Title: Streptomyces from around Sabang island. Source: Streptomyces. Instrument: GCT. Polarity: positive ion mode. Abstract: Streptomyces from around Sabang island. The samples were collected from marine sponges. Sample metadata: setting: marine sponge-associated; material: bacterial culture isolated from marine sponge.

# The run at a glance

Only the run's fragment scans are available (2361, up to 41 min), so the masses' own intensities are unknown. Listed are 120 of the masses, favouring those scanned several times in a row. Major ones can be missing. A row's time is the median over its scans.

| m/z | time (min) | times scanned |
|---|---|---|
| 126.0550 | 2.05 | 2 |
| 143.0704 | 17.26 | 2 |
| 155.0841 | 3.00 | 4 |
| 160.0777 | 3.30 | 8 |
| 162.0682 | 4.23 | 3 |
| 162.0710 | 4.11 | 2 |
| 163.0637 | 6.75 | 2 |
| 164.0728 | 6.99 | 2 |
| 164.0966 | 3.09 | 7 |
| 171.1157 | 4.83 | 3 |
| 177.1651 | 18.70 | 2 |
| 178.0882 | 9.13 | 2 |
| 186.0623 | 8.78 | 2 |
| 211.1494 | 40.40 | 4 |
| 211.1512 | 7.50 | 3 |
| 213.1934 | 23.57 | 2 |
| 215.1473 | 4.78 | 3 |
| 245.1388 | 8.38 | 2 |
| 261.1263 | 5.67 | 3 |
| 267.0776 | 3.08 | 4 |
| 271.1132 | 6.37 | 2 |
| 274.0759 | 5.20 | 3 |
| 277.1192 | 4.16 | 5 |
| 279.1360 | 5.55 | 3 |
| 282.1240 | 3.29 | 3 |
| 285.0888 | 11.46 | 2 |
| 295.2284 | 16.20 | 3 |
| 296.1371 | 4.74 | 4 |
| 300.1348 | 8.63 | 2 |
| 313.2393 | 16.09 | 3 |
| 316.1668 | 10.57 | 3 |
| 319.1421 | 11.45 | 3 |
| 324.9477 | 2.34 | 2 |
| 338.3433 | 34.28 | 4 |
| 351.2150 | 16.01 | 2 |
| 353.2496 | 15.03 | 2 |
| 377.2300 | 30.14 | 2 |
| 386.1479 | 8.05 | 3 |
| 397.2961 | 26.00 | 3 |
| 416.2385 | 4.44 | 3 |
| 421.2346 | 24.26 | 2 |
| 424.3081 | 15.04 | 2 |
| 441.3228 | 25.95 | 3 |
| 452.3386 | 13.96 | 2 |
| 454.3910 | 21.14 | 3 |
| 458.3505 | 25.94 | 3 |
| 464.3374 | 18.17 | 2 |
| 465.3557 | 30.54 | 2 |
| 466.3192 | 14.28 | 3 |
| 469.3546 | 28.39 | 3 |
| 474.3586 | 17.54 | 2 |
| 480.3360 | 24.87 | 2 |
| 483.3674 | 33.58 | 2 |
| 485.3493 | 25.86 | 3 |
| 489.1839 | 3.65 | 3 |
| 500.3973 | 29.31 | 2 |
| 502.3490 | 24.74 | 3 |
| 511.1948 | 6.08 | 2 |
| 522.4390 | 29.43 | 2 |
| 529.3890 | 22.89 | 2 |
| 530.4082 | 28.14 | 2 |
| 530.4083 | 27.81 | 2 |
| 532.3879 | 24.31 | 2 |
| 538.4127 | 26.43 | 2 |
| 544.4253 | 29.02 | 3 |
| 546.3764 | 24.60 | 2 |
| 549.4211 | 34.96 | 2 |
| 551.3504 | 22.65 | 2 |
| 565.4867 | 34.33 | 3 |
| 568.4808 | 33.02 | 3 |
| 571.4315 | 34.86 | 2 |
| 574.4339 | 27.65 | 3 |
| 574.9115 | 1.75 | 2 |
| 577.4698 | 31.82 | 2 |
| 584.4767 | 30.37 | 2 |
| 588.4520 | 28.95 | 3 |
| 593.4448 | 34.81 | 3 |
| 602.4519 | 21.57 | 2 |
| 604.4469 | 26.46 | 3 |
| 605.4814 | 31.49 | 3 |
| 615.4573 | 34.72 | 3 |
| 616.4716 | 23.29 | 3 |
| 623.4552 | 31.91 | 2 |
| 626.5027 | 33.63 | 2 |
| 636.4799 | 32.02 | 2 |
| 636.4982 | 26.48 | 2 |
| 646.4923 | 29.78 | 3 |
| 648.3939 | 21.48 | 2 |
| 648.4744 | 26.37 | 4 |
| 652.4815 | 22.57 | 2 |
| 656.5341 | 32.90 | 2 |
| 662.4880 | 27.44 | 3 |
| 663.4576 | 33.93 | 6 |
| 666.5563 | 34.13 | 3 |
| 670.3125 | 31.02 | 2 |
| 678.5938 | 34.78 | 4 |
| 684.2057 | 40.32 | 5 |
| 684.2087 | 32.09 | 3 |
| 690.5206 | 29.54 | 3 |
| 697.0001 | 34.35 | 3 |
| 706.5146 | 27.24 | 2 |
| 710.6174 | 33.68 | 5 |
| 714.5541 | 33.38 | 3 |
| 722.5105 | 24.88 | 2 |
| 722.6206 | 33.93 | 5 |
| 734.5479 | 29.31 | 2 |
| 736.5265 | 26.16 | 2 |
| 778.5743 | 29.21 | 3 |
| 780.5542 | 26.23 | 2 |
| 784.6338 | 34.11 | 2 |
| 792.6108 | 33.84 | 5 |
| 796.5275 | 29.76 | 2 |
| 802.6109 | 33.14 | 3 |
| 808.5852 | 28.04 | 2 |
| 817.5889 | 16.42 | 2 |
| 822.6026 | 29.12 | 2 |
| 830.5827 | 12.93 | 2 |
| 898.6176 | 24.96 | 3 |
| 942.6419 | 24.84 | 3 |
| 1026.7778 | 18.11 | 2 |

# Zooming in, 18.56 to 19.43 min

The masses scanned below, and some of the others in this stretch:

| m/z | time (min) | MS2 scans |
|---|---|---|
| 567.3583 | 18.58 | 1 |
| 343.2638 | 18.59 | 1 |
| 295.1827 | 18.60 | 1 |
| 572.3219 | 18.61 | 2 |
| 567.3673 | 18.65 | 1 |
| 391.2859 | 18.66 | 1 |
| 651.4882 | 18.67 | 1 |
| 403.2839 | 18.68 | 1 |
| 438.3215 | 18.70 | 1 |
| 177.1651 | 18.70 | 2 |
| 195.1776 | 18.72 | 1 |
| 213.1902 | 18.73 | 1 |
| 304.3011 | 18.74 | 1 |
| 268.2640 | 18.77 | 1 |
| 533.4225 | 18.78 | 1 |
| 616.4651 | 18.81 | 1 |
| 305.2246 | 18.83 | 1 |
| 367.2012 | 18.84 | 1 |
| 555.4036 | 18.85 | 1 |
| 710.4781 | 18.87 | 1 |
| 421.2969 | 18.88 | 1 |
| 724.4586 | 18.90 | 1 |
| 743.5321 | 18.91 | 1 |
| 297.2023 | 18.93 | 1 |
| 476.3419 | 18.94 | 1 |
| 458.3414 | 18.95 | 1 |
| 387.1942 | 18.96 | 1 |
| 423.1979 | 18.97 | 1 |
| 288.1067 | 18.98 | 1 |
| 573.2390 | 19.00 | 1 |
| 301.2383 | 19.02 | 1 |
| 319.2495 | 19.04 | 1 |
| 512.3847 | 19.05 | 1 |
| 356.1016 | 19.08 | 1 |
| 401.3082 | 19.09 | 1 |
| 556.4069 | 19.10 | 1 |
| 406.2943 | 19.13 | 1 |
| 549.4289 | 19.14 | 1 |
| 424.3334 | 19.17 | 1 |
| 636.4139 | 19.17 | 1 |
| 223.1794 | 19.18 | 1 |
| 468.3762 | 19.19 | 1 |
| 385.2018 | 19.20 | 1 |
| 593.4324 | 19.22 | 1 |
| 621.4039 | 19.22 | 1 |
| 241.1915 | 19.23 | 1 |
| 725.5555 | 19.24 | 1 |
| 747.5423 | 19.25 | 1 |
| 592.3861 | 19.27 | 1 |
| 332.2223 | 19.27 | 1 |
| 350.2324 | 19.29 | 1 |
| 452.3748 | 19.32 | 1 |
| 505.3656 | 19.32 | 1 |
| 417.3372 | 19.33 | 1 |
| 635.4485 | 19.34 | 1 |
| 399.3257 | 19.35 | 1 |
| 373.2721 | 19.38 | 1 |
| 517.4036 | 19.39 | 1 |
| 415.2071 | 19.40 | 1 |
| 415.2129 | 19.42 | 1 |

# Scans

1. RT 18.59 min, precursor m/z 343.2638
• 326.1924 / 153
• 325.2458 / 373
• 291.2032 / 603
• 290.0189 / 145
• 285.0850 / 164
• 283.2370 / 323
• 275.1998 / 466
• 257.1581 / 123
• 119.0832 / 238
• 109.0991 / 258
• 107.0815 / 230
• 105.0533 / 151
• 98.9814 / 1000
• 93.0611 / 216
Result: Neutral losses: C5H8 to 275.1998. Low-mass fragments fit 107.0815 C3H11N2O2+.

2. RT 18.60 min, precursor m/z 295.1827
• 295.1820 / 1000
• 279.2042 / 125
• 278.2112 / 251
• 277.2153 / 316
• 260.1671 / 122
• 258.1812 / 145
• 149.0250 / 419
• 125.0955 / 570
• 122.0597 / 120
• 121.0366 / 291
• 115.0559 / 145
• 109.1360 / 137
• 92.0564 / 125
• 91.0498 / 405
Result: Tentative composition C19H23N2O+. Some main peaks are unassigned, so the spectrum may be mixed.

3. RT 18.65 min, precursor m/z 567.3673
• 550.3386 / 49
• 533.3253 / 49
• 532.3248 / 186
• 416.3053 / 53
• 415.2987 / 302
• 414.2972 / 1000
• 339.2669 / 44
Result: Formula candidates: C30H51N2O8+ 0.49.

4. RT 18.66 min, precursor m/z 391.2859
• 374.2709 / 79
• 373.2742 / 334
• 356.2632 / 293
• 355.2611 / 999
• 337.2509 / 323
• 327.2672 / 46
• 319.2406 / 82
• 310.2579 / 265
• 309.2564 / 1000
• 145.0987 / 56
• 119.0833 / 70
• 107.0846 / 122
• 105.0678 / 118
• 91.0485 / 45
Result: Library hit: 12-Ketolithocholic acid; C24H38O4; [M+H]+; C(CC(=O)O)C(C)C1CCC2C3CCC4CC(O)CCC4(C)C3CC(=O)C12C. Regioisomers cannot be ruled out by MS2. (Lipids and lipid-like molecules / Steroids and steroid derivatives).
Peak assignments:
373.2742 C24H37O3+ (loss of H2O)
327.2672 C23H35O+ (loss of CH2O2 + H2O)
319.2406 C24H31+
309.2564 C23H33+

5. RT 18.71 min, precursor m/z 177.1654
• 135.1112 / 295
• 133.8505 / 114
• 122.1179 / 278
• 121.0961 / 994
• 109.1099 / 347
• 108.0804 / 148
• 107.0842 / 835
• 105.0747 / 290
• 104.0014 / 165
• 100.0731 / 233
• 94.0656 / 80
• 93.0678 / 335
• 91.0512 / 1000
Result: Tentative composition C13H21+. This scan alone may not settle the call. Some main peaks are unassigned, so the spectrum may be mixed.

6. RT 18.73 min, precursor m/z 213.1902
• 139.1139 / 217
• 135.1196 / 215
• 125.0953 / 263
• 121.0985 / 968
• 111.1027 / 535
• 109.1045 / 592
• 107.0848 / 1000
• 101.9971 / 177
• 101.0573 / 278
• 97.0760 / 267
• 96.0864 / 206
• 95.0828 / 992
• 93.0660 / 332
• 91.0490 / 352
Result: No annotation.

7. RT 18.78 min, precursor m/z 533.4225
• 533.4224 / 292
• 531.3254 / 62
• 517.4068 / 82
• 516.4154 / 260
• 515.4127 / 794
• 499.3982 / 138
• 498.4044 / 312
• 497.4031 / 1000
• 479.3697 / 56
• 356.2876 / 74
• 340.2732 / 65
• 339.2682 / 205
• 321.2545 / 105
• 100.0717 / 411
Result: Likely formula C33H56O5 ([M+H]+, ion C33H57O5+). Estimated probability 0.81.
Peak assignments:
533.4224 C33H57O5+ (precursor)
515.4127 C33H55O4+ (loss of H2O)
497.4031 C33H53O3+ (loss of 2 H2O)

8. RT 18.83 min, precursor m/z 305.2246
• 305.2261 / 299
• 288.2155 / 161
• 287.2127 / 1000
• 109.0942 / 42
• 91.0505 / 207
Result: Formula candidates: C18H29N2O2+ 0.82; C16H34O3P+ 0.09. Top candidate: [M+H]+ of C18H28N2O2. Assuming C18H29N2O2+: assigned ions: 287.2127 C18H27N2O+, 91.0505 C2H7N2O2+. Neutral losses: H2O to 287.2127.

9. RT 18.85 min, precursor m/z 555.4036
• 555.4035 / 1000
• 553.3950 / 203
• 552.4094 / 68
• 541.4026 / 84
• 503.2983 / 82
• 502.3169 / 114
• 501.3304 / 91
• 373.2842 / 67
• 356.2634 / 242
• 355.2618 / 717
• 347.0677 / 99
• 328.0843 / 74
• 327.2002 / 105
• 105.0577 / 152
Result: Appears at about the same time as scan 7, and together they fit one molecule, C33H56O5, as [M+H]+ there and [M+Na]+ here. The ion is then C33H56NaO5+.

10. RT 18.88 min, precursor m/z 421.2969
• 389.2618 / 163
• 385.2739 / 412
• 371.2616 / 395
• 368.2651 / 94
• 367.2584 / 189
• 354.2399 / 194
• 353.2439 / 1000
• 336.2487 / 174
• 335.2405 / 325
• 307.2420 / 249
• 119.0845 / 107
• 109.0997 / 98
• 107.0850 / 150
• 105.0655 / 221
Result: Composition C25H41O5+; not identified further. Some main peaks are unassigned, so the spectrum may be mixed.

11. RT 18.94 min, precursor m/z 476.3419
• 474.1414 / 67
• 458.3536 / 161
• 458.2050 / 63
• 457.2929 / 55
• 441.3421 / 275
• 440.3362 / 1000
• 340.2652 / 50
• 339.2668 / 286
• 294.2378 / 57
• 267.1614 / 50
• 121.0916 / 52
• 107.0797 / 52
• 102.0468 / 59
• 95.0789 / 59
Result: Formula candidates: C25H50NO5S+ 0.16.

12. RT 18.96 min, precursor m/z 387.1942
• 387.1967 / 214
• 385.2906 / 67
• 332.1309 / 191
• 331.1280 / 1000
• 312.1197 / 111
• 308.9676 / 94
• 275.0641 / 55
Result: [M+H]+ of C21H26N2O5; a weak lead is C#CCCCCC(=O)NC(=O)CC(NC(=O)CCc1ccc(C)cc1)C(=O)O or something close to it. Estimated probability 0.58.
Possible structures for C21H26N2O5 [M+H]+ (probability):
C#CCCCCC(=O)NC(=O)CC(NC(=O)CCc1ccc(C)cc1)C(=O)O: 0.31
none of these: 0.69
Peak assignments:
387.1967 C21H27N2O5+ (precursor)
331.1280 C17H19N2O5+ (loss of C4H8)

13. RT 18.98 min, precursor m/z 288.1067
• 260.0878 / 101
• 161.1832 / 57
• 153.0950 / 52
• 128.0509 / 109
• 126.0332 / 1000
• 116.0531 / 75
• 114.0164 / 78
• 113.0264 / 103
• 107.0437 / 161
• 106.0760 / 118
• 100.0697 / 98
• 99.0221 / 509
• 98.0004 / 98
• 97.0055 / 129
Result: Formula candidates: C10H19NNaO7+ 0.20. Low-mass fragments fit 128.0509 C9H6N+.

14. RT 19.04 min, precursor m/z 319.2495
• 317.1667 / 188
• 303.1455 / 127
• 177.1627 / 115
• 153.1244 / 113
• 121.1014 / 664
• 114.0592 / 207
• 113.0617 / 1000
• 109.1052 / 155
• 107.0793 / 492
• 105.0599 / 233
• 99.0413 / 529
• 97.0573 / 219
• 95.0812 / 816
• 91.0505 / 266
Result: Tentative composition C17H35O5+. Some main peaks are unassigned, so the spectrum may be mixed.

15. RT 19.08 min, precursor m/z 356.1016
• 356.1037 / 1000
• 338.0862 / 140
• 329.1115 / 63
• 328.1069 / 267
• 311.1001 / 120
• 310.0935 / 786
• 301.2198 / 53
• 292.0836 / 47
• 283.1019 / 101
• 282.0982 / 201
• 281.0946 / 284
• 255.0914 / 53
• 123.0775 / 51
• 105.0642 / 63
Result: Neutral losses: CO to 328.1069, CH2O2 to 310.0935.

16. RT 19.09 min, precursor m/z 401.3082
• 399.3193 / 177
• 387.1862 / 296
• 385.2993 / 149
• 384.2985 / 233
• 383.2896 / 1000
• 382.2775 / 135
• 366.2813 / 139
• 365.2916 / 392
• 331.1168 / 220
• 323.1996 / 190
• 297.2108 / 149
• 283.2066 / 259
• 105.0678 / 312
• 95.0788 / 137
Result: Tentative composition C26H41O3+. Some main peaks are unassigned, so the spectrum may be mixed.

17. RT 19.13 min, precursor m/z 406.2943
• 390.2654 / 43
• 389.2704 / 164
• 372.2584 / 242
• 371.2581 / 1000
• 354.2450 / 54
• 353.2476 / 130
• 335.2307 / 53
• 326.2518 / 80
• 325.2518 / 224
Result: Tentatively 3,12-Diketocholanic acid, CC(CCC(=O)O)C1CCC2C3CCC4CC(=O)CCC4(C)C3CC(=O)C12C (C24H36O4, [M+NH4]+). Estimated probability 0.60. Likely class: Steroids and steroid derivatives.
Possible structures for C24H36O4 [M+NH4]+ (probability):
3,12-Diketocholanic acid, CC(CCC(=O)O)C1CCC2C3CCC4CC(=O)CCC4(C)C3CC(=O)C12C: 0.60
3,7-Diketocholanic acid, CC(CCC(=O)O)C1CCC2C3C(=O)CC4CC(=O)CCC4(C)C3CCC12C: 0.08
3,6-Diketocholanic acid, CC(CCC(=O)O)C1CCC2C3CC(=O)C4CC(=O)CCC4(C)C3CCC12C: 0.03
7,12-Dioxo-5beta-cholan-24-oic acid, CC(CCC(=O)O)C1CCC2C3C(=O)CC4CCCCC4(C)C3CC(=O)C12C: 0.03
none of these: 0.26
Peak assignments:
390.2654 C23H36NO4+ (loss of CH4)
389.2704 C24H37O4+ (loss of NH3)
371.2581 C24H35O3+ (loss of H2O + NH3)
354.2450 C23H32NO2+
353.2476 C24H33O2+ (loss of 2 H2O + NH3)
325.2518 C23H33O+

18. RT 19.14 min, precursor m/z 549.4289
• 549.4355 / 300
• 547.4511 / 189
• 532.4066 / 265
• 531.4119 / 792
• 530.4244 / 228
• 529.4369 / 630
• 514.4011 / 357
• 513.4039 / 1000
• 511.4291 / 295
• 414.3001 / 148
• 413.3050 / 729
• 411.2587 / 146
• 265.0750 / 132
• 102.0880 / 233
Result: Tentative composition C32H57N2O5+.

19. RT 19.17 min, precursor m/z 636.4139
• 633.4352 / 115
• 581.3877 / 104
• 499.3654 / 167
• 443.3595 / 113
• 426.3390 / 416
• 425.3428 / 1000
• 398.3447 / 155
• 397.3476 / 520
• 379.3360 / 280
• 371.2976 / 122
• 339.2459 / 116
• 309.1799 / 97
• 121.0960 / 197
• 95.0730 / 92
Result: Tentative composition C35H58NO9+. Estimated probability 0.69.
Peak assignments:
499.3654 C28H51O7+ (loss of C7H7NO2)
426.3390 C28H44NO2+
425.3428 C29H45O2+
398.3447 C27H44NO+
397.3476 C28H45O+
379.3360 C28H43+
371.2976 C25H39O2+

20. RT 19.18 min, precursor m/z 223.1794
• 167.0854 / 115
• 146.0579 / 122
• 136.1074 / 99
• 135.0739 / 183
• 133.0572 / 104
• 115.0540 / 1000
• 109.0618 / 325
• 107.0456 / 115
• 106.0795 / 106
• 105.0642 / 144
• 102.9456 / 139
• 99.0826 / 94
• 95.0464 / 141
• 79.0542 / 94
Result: Low-mass fragments fit 79.0542 C6H7+.

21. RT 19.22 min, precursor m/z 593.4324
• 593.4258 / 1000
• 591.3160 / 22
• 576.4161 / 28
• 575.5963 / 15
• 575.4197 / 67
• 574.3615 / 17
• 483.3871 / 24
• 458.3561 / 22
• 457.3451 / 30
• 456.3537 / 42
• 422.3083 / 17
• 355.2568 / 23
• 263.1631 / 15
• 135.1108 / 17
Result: Neutral losses: H2O to 575.4197.

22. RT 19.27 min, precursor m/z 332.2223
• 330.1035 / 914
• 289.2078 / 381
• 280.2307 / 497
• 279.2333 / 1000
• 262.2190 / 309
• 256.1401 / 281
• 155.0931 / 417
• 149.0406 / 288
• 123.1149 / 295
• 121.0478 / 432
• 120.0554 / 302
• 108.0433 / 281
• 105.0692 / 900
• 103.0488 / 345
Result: Low-mass fragments fit 120.0554 C6H6N3+.

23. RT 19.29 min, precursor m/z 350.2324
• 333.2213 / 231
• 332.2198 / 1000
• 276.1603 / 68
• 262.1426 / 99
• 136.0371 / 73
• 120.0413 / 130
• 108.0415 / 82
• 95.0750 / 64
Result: Formula candidates: C18H33NNaO4+ 0.10. Neutral losses: H2O to 332.2198.

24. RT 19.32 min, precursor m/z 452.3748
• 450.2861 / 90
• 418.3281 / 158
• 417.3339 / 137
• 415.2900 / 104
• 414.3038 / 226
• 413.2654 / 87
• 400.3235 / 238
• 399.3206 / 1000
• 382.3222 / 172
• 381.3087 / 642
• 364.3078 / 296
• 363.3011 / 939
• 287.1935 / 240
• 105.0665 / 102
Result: Tentative composition C27H50NO4+. Some main peaks are unassigned, so the spectrum may be mixed.

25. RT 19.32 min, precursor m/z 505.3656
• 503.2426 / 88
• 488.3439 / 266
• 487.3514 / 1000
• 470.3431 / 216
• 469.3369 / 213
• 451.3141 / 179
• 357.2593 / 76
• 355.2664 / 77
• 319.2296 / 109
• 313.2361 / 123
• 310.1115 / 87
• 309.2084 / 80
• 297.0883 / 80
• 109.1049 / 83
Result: Tentative composition C29H49N2O5+. Estimated probability 0.68.
Peak assignments:
487.3514 C29H47N2O4+ (loss of H2O)
357.2593 C27H33+
355.2664 C24H35O2+ (loss of C5H14N2O3)
319.2296 C20H31O3+ (loss of C9H18N2O2)
313.2361 C18H33O4+ (loss of C11H16N2O)
309.2084 C18H29O4+ (loss of C11H20N2O)

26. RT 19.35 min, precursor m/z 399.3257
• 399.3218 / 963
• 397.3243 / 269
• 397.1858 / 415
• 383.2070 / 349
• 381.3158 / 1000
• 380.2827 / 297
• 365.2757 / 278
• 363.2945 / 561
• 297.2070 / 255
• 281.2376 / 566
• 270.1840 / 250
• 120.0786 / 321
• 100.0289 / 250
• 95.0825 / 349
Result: Neutral losses: H2O to 381.3158.

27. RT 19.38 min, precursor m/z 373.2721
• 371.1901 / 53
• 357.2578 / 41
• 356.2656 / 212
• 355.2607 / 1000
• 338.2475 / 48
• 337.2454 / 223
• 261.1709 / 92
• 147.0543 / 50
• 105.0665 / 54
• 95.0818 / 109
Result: Likely Lipoxamycin, CC(C)CCCC(=O)CCCCCCC(=O)CCN(O)C(=O)C(N)CO (C19H36N2O5, [M+H]+). Estimated probability 0.71.
Possible structures for C19H36N2O5 [M+H]+ (probability):
Lipoxamycin, CC(C)CCCC(=O)CCCCCCC(=O)CCN(O)C(=O)C(N)CO: 0.71
none of these: 0.29
Peak assignments:
355.2607 C19H35N2O4+ (loss of H2O)
261.1709 C13H25O5+ (loss of C6H12N2)
105.0665 C3H9N2O2+

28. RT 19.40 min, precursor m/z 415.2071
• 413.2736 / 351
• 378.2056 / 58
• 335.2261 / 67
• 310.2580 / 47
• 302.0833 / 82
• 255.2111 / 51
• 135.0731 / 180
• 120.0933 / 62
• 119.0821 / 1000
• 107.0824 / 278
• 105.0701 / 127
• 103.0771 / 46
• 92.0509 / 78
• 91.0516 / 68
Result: Low-mass fragments fit 105.0701 C8H9+, 92.0509 C6H6N+.

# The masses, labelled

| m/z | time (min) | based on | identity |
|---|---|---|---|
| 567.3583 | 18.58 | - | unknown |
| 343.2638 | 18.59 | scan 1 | unknown |
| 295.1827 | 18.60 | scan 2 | tentatively C19H23N2O+ (the spectrum may be mixed) |
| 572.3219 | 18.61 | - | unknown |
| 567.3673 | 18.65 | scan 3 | unknown |
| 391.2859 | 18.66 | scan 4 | putatively 12-Ketolithocholic acid, C24H38O4 [M+H]+ |
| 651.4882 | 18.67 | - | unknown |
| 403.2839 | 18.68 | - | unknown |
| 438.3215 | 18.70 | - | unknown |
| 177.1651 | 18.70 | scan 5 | tentatively C13H21+ (the spectrum may be mixed) |
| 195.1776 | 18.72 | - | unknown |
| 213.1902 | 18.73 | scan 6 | unknown |
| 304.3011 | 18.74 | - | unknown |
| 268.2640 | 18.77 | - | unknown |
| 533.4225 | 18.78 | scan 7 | probably C33H56O5 [M+H]+ |
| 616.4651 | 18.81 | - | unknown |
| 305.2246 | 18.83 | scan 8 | unknown |
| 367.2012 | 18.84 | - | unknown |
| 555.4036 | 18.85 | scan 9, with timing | probably [M+Na]+ of the molecule that gives 533.4225 (C33H56O5) |
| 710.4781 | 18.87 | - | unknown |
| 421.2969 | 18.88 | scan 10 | probably C25H41O5+ (the spectrum may be mixed) |
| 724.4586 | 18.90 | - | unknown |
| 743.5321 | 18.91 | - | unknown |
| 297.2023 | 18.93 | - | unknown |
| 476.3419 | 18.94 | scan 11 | unknown |
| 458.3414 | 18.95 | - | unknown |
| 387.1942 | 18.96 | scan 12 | tentatively C#CCCCCC(=O)NC(=O)CC(NC(=O)CCc1ccc(C)cc1)C(=O)O or an isomer, C21H26N2O5 [M+H]+ |
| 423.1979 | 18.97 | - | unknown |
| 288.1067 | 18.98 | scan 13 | unknown |
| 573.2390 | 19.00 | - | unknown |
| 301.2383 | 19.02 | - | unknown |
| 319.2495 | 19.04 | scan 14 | tentatively C17H35O5+ (the spectrum may be mixed) |
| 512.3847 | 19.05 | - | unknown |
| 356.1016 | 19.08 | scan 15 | unknown |
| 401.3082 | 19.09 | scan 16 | tentatively C26H41O3+ (the spectrum may be mixed) |
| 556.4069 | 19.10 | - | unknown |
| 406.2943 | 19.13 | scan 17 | tentatively 3,12-Diketocholanic acid, C24H36O4 [M+NH4]+ |
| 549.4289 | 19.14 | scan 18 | tentatively C32H57N2O5+ |
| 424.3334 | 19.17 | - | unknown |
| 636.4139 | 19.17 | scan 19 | tentatively C35H58NO9+ |
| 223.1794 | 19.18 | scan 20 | unknown |
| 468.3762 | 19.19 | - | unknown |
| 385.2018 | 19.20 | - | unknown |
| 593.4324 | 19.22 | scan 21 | unknown |
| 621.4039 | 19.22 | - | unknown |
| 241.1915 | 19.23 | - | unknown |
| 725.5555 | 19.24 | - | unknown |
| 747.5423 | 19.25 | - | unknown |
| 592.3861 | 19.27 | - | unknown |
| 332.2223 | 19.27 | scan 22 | unknown |
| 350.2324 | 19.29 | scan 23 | unknown |
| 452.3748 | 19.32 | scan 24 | tentatively C27H50NO4+ (the spectrum may be mixed) |
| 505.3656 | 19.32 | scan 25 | tentatively C29H49N2O5+ |
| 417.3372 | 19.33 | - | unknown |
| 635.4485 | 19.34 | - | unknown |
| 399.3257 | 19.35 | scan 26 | unknown |
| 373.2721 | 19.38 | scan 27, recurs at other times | likely Lipoxamycin, C19H36N2O5 [M+H]+ (perhaps background, or a peak's tail) |
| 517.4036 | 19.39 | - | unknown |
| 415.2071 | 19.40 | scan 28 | unknown |
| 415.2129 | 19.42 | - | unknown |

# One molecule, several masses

- At 18.78 min, 2 masses probably come from one molecule, C33H56O5: 533.4225 [M+H]+ and 555.4036 [M+Na]+.